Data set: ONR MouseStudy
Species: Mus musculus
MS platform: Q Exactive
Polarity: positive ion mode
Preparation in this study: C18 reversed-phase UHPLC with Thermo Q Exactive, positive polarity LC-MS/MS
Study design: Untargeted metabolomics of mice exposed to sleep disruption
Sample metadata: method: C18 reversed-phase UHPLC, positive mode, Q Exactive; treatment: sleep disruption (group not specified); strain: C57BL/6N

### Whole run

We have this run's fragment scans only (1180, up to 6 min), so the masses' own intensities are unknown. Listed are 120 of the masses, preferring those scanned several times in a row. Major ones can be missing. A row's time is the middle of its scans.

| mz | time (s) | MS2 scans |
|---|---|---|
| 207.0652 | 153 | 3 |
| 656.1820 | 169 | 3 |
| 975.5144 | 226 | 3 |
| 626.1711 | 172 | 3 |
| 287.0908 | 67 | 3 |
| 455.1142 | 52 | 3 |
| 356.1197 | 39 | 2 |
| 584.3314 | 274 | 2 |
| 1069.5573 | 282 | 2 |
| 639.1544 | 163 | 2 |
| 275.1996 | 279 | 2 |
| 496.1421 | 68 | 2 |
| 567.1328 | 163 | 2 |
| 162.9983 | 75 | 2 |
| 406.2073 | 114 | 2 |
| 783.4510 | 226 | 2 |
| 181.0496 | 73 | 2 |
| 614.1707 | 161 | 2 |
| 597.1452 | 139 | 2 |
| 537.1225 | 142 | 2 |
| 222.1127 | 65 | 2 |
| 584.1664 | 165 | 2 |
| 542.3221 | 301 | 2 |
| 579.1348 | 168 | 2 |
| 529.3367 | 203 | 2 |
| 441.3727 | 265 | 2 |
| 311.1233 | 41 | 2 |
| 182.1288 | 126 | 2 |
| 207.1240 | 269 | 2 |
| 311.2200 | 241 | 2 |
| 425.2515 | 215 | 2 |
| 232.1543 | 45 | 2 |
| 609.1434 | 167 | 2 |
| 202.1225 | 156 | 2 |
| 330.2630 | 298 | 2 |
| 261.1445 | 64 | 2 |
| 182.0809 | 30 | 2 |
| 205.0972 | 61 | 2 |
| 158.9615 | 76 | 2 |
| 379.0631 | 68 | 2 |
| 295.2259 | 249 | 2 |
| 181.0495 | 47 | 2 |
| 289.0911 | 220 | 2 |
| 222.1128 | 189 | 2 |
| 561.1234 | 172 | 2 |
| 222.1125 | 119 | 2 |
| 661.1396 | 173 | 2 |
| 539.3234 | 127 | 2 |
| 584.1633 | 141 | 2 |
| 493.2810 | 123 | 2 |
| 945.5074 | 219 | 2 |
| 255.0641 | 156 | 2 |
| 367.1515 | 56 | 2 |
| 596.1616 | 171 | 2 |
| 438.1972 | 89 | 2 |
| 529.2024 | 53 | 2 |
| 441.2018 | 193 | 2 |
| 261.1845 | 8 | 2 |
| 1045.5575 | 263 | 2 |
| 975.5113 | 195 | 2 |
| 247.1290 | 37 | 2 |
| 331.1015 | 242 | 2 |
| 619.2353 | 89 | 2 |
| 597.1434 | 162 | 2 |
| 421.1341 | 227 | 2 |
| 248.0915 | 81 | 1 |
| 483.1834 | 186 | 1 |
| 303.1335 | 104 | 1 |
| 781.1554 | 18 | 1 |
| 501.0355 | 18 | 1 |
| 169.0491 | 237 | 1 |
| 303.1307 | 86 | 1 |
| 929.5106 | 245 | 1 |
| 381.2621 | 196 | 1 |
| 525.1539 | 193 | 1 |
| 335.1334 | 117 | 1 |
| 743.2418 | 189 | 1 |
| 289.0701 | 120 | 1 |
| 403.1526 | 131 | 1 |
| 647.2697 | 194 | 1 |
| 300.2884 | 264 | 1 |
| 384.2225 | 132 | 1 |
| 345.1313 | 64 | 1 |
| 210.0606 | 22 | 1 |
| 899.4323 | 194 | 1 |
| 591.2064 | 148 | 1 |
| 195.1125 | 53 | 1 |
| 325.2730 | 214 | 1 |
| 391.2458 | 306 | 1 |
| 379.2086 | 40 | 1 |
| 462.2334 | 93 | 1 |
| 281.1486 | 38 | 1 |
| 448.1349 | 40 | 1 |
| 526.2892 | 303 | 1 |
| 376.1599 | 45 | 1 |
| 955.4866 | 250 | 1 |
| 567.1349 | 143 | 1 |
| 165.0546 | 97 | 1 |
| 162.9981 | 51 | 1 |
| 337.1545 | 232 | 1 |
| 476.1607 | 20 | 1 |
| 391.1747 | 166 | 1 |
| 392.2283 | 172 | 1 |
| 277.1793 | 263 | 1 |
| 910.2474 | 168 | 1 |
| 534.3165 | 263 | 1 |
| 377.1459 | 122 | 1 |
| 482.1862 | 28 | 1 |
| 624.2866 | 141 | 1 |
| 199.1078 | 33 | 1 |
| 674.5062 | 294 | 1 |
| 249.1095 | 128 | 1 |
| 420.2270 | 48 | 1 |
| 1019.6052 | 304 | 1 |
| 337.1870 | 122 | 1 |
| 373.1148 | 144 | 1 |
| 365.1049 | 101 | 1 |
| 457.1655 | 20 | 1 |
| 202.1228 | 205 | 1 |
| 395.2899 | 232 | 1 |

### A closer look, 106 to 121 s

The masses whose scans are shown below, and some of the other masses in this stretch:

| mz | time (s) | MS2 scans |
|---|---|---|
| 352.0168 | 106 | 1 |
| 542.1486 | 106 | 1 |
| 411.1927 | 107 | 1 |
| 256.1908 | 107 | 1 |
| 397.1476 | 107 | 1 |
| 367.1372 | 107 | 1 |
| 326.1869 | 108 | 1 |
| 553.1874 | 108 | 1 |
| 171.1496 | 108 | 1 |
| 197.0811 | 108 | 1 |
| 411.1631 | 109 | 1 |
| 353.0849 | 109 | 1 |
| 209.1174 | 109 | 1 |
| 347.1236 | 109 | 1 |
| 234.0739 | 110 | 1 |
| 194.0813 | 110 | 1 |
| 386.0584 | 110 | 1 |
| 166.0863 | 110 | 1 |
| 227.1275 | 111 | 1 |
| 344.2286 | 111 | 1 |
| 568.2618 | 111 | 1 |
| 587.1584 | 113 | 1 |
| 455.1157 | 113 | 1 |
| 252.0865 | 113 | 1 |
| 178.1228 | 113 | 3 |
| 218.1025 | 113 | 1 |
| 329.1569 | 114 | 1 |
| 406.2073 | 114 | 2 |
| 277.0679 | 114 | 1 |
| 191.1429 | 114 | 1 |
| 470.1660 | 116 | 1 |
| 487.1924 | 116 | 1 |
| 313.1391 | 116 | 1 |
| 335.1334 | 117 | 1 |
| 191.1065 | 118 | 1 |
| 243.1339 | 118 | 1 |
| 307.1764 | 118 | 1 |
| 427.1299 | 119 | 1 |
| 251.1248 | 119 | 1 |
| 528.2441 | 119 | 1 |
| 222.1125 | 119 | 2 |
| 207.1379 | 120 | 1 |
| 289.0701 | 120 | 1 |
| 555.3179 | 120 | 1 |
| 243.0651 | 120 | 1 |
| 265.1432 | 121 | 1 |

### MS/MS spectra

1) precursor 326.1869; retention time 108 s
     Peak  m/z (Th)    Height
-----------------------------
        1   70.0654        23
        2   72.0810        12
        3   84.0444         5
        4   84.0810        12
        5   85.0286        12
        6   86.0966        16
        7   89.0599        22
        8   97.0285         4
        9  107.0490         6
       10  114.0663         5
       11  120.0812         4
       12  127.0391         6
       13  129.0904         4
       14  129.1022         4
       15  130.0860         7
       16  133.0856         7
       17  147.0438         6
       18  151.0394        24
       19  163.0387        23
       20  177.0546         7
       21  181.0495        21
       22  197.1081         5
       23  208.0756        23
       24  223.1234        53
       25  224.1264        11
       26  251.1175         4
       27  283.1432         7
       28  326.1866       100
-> Peaks explained: 223.1234 C15H15N2+, 208.0756 C14H10NO+, 70.0654 C4H8N+. Tentatively Ergonovine, CC(CO)NC(=O)C1C=C2c3cccc4[nH]cc(c34)CC2N(C)C1 (C19H23N3O2, [M+H]+). Class: Ergoline and derivatives.
Ranked candidates for C19H23N3O2 [M+H]+: Ergonovine, CC(CO)NC(=O)C1C=C2c3cccc4[nH]cc(c34)CC2N(C)C1, p=58%; something else, p=42%

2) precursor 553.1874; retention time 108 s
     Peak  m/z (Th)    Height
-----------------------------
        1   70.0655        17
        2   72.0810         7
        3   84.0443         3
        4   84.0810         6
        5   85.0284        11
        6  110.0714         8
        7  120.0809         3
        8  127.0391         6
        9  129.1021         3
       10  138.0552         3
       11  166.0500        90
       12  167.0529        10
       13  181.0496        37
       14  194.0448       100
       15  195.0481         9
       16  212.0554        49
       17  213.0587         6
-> Ion formula probably C21H33N2O15+. Another ion of the same compound would help confirm this.

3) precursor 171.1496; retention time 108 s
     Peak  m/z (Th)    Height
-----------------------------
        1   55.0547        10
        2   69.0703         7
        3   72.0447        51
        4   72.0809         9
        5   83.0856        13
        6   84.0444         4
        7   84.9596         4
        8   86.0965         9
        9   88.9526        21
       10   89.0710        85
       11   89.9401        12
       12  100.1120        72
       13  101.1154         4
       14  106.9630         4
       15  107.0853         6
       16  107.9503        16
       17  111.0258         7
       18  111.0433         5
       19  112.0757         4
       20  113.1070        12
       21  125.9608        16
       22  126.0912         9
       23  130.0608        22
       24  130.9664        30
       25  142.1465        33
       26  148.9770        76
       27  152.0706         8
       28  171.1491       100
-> Neutral losses: C2H7N to 126.0912. Assigned ions: 100.1120 C6H14N+, 89.0710 C3H9N2O+. Likely formula C9H18N2O ([M+H]+, ion C9H19N2O+).
Ranked candidates for C9H18N2O [M+H]+: 3-Cyclohexyl-1,1-dimethylurea, CN(C)C(=O)NC1CCCCC1, p=32%; 1-Cyclohexyl-3-ethylurea, CCNC(=O)NC1CCCCC1, p=4%; something else, p=64%

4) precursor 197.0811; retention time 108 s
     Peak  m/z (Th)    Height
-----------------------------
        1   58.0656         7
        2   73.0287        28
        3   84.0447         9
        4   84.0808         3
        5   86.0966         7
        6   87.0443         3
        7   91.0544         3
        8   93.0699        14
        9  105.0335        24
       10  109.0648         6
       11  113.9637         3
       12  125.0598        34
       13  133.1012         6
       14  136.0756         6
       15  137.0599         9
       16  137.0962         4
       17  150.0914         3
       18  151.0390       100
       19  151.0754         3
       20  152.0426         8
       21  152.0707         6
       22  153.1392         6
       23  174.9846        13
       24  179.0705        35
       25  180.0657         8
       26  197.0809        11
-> Peaks explained: 179.0705 C10H11O3+, 151.0390 C8H7O3+, 125.0598 C7H9O2+, 73.0287 C3H5O2+. Likely formula C10H12O4 ([M+H]+, ion C10H13O4+). Class: Organooxygen compounds.
Ranked candidates for C10H12O4 [M+H]+: beta-Hydroxypropiovanillone, COc1cc(C(=O)CCO)ccc1O, p=11%; something else, p=89%

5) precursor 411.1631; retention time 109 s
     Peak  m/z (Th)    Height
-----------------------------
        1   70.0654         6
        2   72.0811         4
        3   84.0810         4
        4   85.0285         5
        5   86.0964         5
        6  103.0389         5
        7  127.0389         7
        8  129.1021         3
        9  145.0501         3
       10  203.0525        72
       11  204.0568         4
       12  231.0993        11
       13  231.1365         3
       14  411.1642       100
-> Neutral losses: C6H12O6 to 231.0993. Peaks explained: 231.0993 C12H16NaO3+, 203.0525 C6H12NaO6+. Likely formula C18H28O9 ([M+Na]+, ion C18H28NaO9+).
Ranked candidates for C18H28O9 [M+Na]+: CC=CC(CC1C(=O)CCC1CC(=O)O)OC1OC(CO)C(O)C(O)C1O, p=7%; beta-Glucopyranosyl-11-hydroxyjasmonic acid, CC(C=CCC1C(=O)CCC1CC(=O)O)OC1OC(CO)C(O)C(O)C1O, p=3%; something else, p=90%

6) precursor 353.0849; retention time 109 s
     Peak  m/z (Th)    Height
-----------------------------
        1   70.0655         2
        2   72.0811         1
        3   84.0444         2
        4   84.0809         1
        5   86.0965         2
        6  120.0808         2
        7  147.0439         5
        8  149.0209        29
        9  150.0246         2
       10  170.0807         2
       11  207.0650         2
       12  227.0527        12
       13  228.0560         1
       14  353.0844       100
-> Assigned ions: 227.0527 C8H12NaO6+, 149.0209 C6H6NaO3+, 147.0439 C9H7O2+. Likely formula C14H18O9 ([M+Na]+, ion C14H18NaO9+).
Ranked candidates for C14H18O9 [M+Na]+: CC(=O)OCC1OC(Oc2c(C)occc2=O)C(O)C(O)C1O, p=47%; something else, p=53%

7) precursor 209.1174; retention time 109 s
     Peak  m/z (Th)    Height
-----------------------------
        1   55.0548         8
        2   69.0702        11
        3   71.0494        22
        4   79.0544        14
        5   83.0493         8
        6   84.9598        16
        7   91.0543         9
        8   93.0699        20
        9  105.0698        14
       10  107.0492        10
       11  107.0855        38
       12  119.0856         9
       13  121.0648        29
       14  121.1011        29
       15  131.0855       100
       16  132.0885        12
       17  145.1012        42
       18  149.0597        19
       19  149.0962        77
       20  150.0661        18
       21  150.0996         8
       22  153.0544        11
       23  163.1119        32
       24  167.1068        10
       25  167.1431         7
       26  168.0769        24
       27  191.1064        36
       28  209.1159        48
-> The ion is C12H17O3+.

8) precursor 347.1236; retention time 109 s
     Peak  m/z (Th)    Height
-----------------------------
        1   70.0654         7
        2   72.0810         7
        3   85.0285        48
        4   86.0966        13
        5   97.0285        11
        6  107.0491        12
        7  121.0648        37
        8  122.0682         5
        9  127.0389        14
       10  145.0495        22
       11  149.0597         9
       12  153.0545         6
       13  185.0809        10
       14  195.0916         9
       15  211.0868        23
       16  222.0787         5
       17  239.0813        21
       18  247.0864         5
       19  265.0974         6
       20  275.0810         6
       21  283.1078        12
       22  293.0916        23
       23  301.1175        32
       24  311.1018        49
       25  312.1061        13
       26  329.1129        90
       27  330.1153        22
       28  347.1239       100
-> Fragment formulas: 329.1129 C17H17N2O5+, 311.1018 C17H15N2O4+. Likely formula C17H18N2O6 ([M+H]+, ion C17H19N2O6+).

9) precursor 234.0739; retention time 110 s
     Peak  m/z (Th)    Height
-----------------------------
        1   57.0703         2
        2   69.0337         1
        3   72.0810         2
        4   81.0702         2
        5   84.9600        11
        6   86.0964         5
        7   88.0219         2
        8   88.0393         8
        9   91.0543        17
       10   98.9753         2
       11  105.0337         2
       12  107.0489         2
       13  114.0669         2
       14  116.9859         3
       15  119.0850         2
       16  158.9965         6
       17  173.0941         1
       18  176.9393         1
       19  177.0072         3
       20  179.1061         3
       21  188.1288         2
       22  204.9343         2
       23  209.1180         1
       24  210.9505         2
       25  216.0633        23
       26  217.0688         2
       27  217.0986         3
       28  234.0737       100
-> Neutral losses: H2O to 216.0633. By mass alone: 119.0850 C9H11+, 91.0543 C7H7+, 88.0393 C3H6NO2+, 81.0702 C6H9+, 72.0810 C4H10N+.

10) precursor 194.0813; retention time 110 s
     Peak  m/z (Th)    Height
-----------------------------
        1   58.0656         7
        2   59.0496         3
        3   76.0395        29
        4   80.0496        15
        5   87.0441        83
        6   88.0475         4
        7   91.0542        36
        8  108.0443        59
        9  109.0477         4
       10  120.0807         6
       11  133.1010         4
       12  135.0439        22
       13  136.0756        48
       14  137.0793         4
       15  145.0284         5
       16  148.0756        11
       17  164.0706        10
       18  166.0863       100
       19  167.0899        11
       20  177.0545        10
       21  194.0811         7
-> Fragments: 166.0863 C9H12NO2+, 87.0441 C4H7O2+. The ion is C10H12NO3+.
Ranked candidates: 4-[2-formyl-5-(hydroxymethyl)pyrrol-1-yl]butanoic acid, O=Cc1ccc(CO)n1CCCC(=O)O as [M+H-H2O]+, p=49%; CCC1C(=O)OCc2ccc(C=O)n21 as [M+H]+, p=9%; something else, p=42%

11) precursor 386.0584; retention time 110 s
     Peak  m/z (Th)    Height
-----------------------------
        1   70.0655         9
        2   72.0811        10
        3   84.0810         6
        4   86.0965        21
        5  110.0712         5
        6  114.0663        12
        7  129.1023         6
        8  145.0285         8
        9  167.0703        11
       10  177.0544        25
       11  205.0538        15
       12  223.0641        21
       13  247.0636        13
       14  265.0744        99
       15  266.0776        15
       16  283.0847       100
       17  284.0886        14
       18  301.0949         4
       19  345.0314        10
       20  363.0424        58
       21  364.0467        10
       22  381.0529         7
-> By mass alone: 129.1023 C6H13N2O+, 86.0965 C5H12N+, 84.0810 C5H10N+, 72.0811 C4H10N+, 70.0655 C4H8N+.

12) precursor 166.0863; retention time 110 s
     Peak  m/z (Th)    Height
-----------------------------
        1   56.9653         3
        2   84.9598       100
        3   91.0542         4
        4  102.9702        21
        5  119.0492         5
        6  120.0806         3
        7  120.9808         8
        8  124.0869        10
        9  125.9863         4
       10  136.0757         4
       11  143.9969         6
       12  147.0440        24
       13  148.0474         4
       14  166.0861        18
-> Peaks explained: 136.0757 C8H10NO+, 119.0492 C8H7O+. The ion is C9H12NO2+. Possibly formed in the source. Some main peaks are unassigned, so the spectrum may be mixed.

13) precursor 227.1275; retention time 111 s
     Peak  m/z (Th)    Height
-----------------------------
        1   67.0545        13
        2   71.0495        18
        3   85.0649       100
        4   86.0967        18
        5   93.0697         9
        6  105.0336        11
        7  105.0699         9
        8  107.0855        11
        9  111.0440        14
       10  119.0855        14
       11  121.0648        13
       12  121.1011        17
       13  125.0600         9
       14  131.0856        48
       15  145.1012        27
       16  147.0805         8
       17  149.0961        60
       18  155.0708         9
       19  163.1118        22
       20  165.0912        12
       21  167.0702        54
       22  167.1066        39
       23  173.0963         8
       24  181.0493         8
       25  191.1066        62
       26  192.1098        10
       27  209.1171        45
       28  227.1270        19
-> Neutral losses: H2O to 209.1171, 2 H2O to 191.1066, C2H4O2 to 167.1066, CH2O2 + H2O to 163.1118. By mass alone: 163.1118 C11H15O+, 149.0961 C10H13O+, 86.0967 C5H12N+, 85.0649 C5H9O+, 71.0495 C4H7O+.

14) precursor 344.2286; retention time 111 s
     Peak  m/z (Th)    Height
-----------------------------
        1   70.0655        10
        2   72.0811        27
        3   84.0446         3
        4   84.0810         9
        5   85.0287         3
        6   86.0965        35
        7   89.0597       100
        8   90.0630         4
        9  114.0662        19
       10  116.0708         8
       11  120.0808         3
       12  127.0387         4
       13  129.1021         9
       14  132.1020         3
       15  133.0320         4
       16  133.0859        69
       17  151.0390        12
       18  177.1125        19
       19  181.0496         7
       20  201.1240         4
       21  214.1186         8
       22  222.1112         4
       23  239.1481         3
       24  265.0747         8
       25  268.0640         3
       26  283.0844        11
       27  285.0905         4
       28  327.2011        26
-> Neutral losses: NH3 to 327.2011. Peaks explained: 327.2011 C14H31O8+, 133.0859 C6H13O3+, 89.0597 C4H9O2+. Ion formula probably C14H34NO8+.

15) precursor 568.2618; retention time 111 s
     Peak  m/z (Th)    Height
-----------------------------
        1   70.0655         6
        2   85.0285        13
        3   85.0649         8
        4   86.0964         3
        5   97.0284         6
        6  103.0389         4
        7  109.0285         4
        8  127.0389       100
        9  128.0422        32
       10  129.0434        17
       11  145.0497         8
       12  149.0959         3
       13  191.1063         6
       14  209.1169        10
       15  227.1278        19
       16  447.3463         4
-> Assigned ions: 227.1278 C12H19O4+, 127.0389 C6H7O3+, 85.0285 C4H5O2+. Likely formula C24H38O14 ([M+NH4]+, ion C24H42NO14+). Class: Fatty Acyls.

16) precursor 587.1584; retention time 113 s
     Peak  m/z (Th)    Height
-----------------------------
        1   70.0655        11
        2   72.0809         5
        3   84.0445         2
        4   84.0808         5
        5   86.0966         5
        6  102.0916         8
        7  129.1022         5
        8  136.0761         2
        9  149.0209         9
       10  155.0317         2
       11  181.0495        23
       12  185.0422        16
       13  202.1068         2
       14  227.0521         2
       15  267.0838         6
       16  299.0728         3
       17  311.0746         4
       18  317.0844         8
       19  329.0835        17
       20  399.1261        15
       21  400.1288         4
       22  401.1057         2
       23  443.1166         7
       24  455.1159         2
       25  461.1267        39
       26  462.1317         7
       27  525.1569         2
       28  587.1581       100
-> By mass alone: 102.0916 C5H12NO+, 86.0966 C5H12N+, 84.0808 C5H10N+, 72.0809 C4H10N+, 70.0655 C4H8N+.

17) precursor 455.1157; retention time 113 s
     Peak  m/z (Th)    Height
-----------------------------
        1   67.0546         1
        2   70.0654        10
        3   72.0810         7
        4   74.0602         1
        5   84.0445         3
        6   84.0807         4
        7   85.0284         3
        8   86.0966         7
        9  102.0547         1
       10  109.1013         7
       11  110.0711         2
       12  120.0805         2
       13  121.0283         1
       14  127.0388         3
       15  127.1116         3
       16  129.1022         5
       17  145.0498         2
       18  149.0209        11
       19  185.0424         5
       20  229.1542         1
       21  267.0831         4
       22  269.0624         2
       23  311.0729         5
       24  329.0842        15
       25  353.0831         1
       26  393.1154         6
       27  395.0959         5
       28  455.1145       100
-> Neutral losses: C2H4O2 to 395.0959. By mass alone: 109.1013 C8H13+, 86.0966 C5H12N+, 84.0807 C5H10N+, 72.0810 C4H10N+, 70.0654 C4H8N+. Candidate ion formulas, none certain: C16H27N2O9S2+ 0.11.

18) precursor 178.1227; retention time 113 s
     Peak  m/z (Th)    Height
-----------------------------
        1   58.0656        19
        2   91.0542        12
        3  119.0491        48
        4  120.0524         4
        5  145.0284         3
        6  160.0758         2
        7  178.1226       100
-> Peaks explained: 119.0491 C8H7O+, 91.0542 C7H7+, 58.0656 C3H8N+. The ion is C11H16NO+.
Ranked candidates for C11H16NO [M]+: (3-formylphenyl)methyl-trimethylazanium, C[N+](C)(C)Cc1cccc(C=O)c1, p=18%; (2-formylphenyl)methyl-trimethylazanium, C[N+](C)(C)Cc1ccccc1C=O, p=18%; trimethyl(phenacyl)azanium, C[N+](C)(C)CC(=O)c1ccccc1, p=16%; (4-formylphenyl)methyl-trimethylazanium, C[N+](C)(C)Cc1ccc(C=O)cc1, p=4%; something else, p=44%

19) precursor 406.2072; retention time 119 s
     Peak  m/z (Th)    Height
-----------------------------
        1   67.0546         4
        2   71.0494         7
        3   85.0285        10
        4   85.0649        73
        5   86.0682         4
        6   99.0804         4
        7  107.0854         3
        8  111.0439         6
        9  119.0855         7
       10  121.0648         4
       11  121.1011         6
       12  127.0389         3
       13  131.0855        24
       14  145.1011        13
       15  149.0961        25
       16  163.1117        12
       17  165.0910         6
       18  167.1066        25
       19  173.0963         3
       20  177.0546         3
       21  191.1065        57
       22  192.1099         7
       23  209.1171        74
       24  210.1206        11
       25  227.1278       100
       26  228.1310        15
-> Elutes with scan 5, and together they fit one molecule, C18H28O9, as [M+Na]+ there and [M+NH4]+ here. Assigned ions: 227.1278 C12H19O4+, 209.1171 C12H17O3+, 85.0649 C5H9O+. 12:4+3O fatty acyl hexoside, C18H28O9, [M+NH4]+, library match (level 2). SMILES O=C(O)CC1CCC(=O)C1CC=CCCOC1OC(CO)C(O)C(O)C1O A positional isomer or stereoisomer could give the same spectrum. Class: Lipids and lipid-like molecules > Fatty Acyls.

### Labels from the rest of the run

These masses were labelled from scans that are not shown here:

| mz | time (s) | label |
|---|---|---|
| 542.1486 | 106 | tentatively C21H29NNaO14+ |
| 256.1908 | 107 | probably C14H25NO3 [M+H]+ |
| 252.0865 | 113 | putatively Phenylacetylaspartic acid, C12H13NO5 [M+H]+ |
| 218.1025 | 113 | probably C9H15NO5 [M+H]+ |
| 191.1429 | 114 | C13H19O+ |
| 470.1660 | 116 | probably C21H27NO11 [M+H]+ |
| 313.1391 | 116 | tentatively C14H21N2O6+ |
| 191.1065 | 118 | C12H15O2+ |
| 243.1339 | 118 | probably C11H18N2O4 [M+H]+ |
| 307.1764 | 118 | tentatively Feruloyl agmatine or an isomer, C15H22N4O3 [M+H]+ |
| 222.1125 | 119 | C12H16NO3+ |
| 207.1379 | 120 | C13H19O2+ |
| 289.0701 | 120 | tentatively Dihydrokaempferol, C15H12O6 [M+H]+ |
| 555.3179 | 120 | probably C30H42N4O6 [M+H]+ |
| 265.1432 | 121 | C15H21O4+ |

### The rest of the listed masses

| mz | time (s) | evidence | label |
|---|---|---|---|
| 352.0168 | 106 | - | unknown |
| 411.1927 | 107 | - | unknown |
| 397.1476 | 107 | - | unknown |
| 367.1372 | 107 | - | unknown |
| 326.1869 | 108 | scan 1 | tentatively Ergonovine, C19H23N3O2 [M+H]+ |
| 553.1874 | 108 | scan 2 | tentatively C21H33N2O15+ |
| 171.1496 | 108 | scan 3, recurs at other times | probably C9H18N2O [M+H]+ (perhaps background, or a peak's tail) |
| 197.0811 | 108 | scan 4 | probably C10H12O4 [M+H]+ |
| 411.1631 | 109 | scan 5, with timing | probably [M+Na]+ of the molecule that gives 406.2073 (putatively 12:4+3O fatty acyl hexoside or an isomer) |
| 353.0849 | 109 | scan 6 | probably C14H18O9 [M+Na]+ |
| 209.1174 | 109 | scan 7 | C12H17O3+ |
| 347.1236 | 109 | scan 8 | probably C17H18N2O6 [M+H]+ |
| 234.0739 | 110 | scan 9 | unknown |
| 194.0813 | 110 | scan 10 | C10H12NO3+ |
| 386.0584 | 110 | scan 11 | unknown |
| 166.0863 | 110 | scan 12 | probably C9H12NO2+ (the spectrum may be mixed) |
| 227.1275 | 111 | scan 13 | unknown |
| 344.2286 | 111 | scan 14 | tentatively C14H34NO8+ |
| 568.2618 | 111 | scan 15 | probably C24H38O14 [M+NH4]+ |
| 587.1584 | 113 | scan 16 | unknown |
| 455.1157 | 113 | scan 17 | unknown |
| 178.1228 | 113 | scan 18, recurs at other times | C11H16NO+ (perhaps background, or a peak's tail) |
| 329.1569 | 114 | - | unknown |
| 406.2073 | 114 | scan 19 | putatively 12:4+3O fatty acyl hexoside or an isomer, C18H28O9 [M+NH4]+ |
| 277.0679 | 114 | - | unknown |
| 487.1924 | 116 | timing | probably [M+NH4]+ of the molecule that gives 470.1660 (C21H27NO11) |
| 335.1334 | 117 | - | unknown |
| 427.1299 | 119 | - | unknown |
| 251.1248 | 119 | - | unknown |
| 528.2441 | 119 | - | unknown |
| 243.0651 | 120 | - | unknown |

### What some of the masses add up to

- At 114 s, 2 masses probably come from one molecule, putatively 12:4+3O fatty acyl hexoside or an isomer (C18H28O9): 406.2073 [M+NH4]+ and 411.1631 [M+Na]+.
- At 116 s, 2 masses probably come from one molecule, C21H27NO11: 470.1660 [M+H]+ and 487.1924 [M+NH4]+.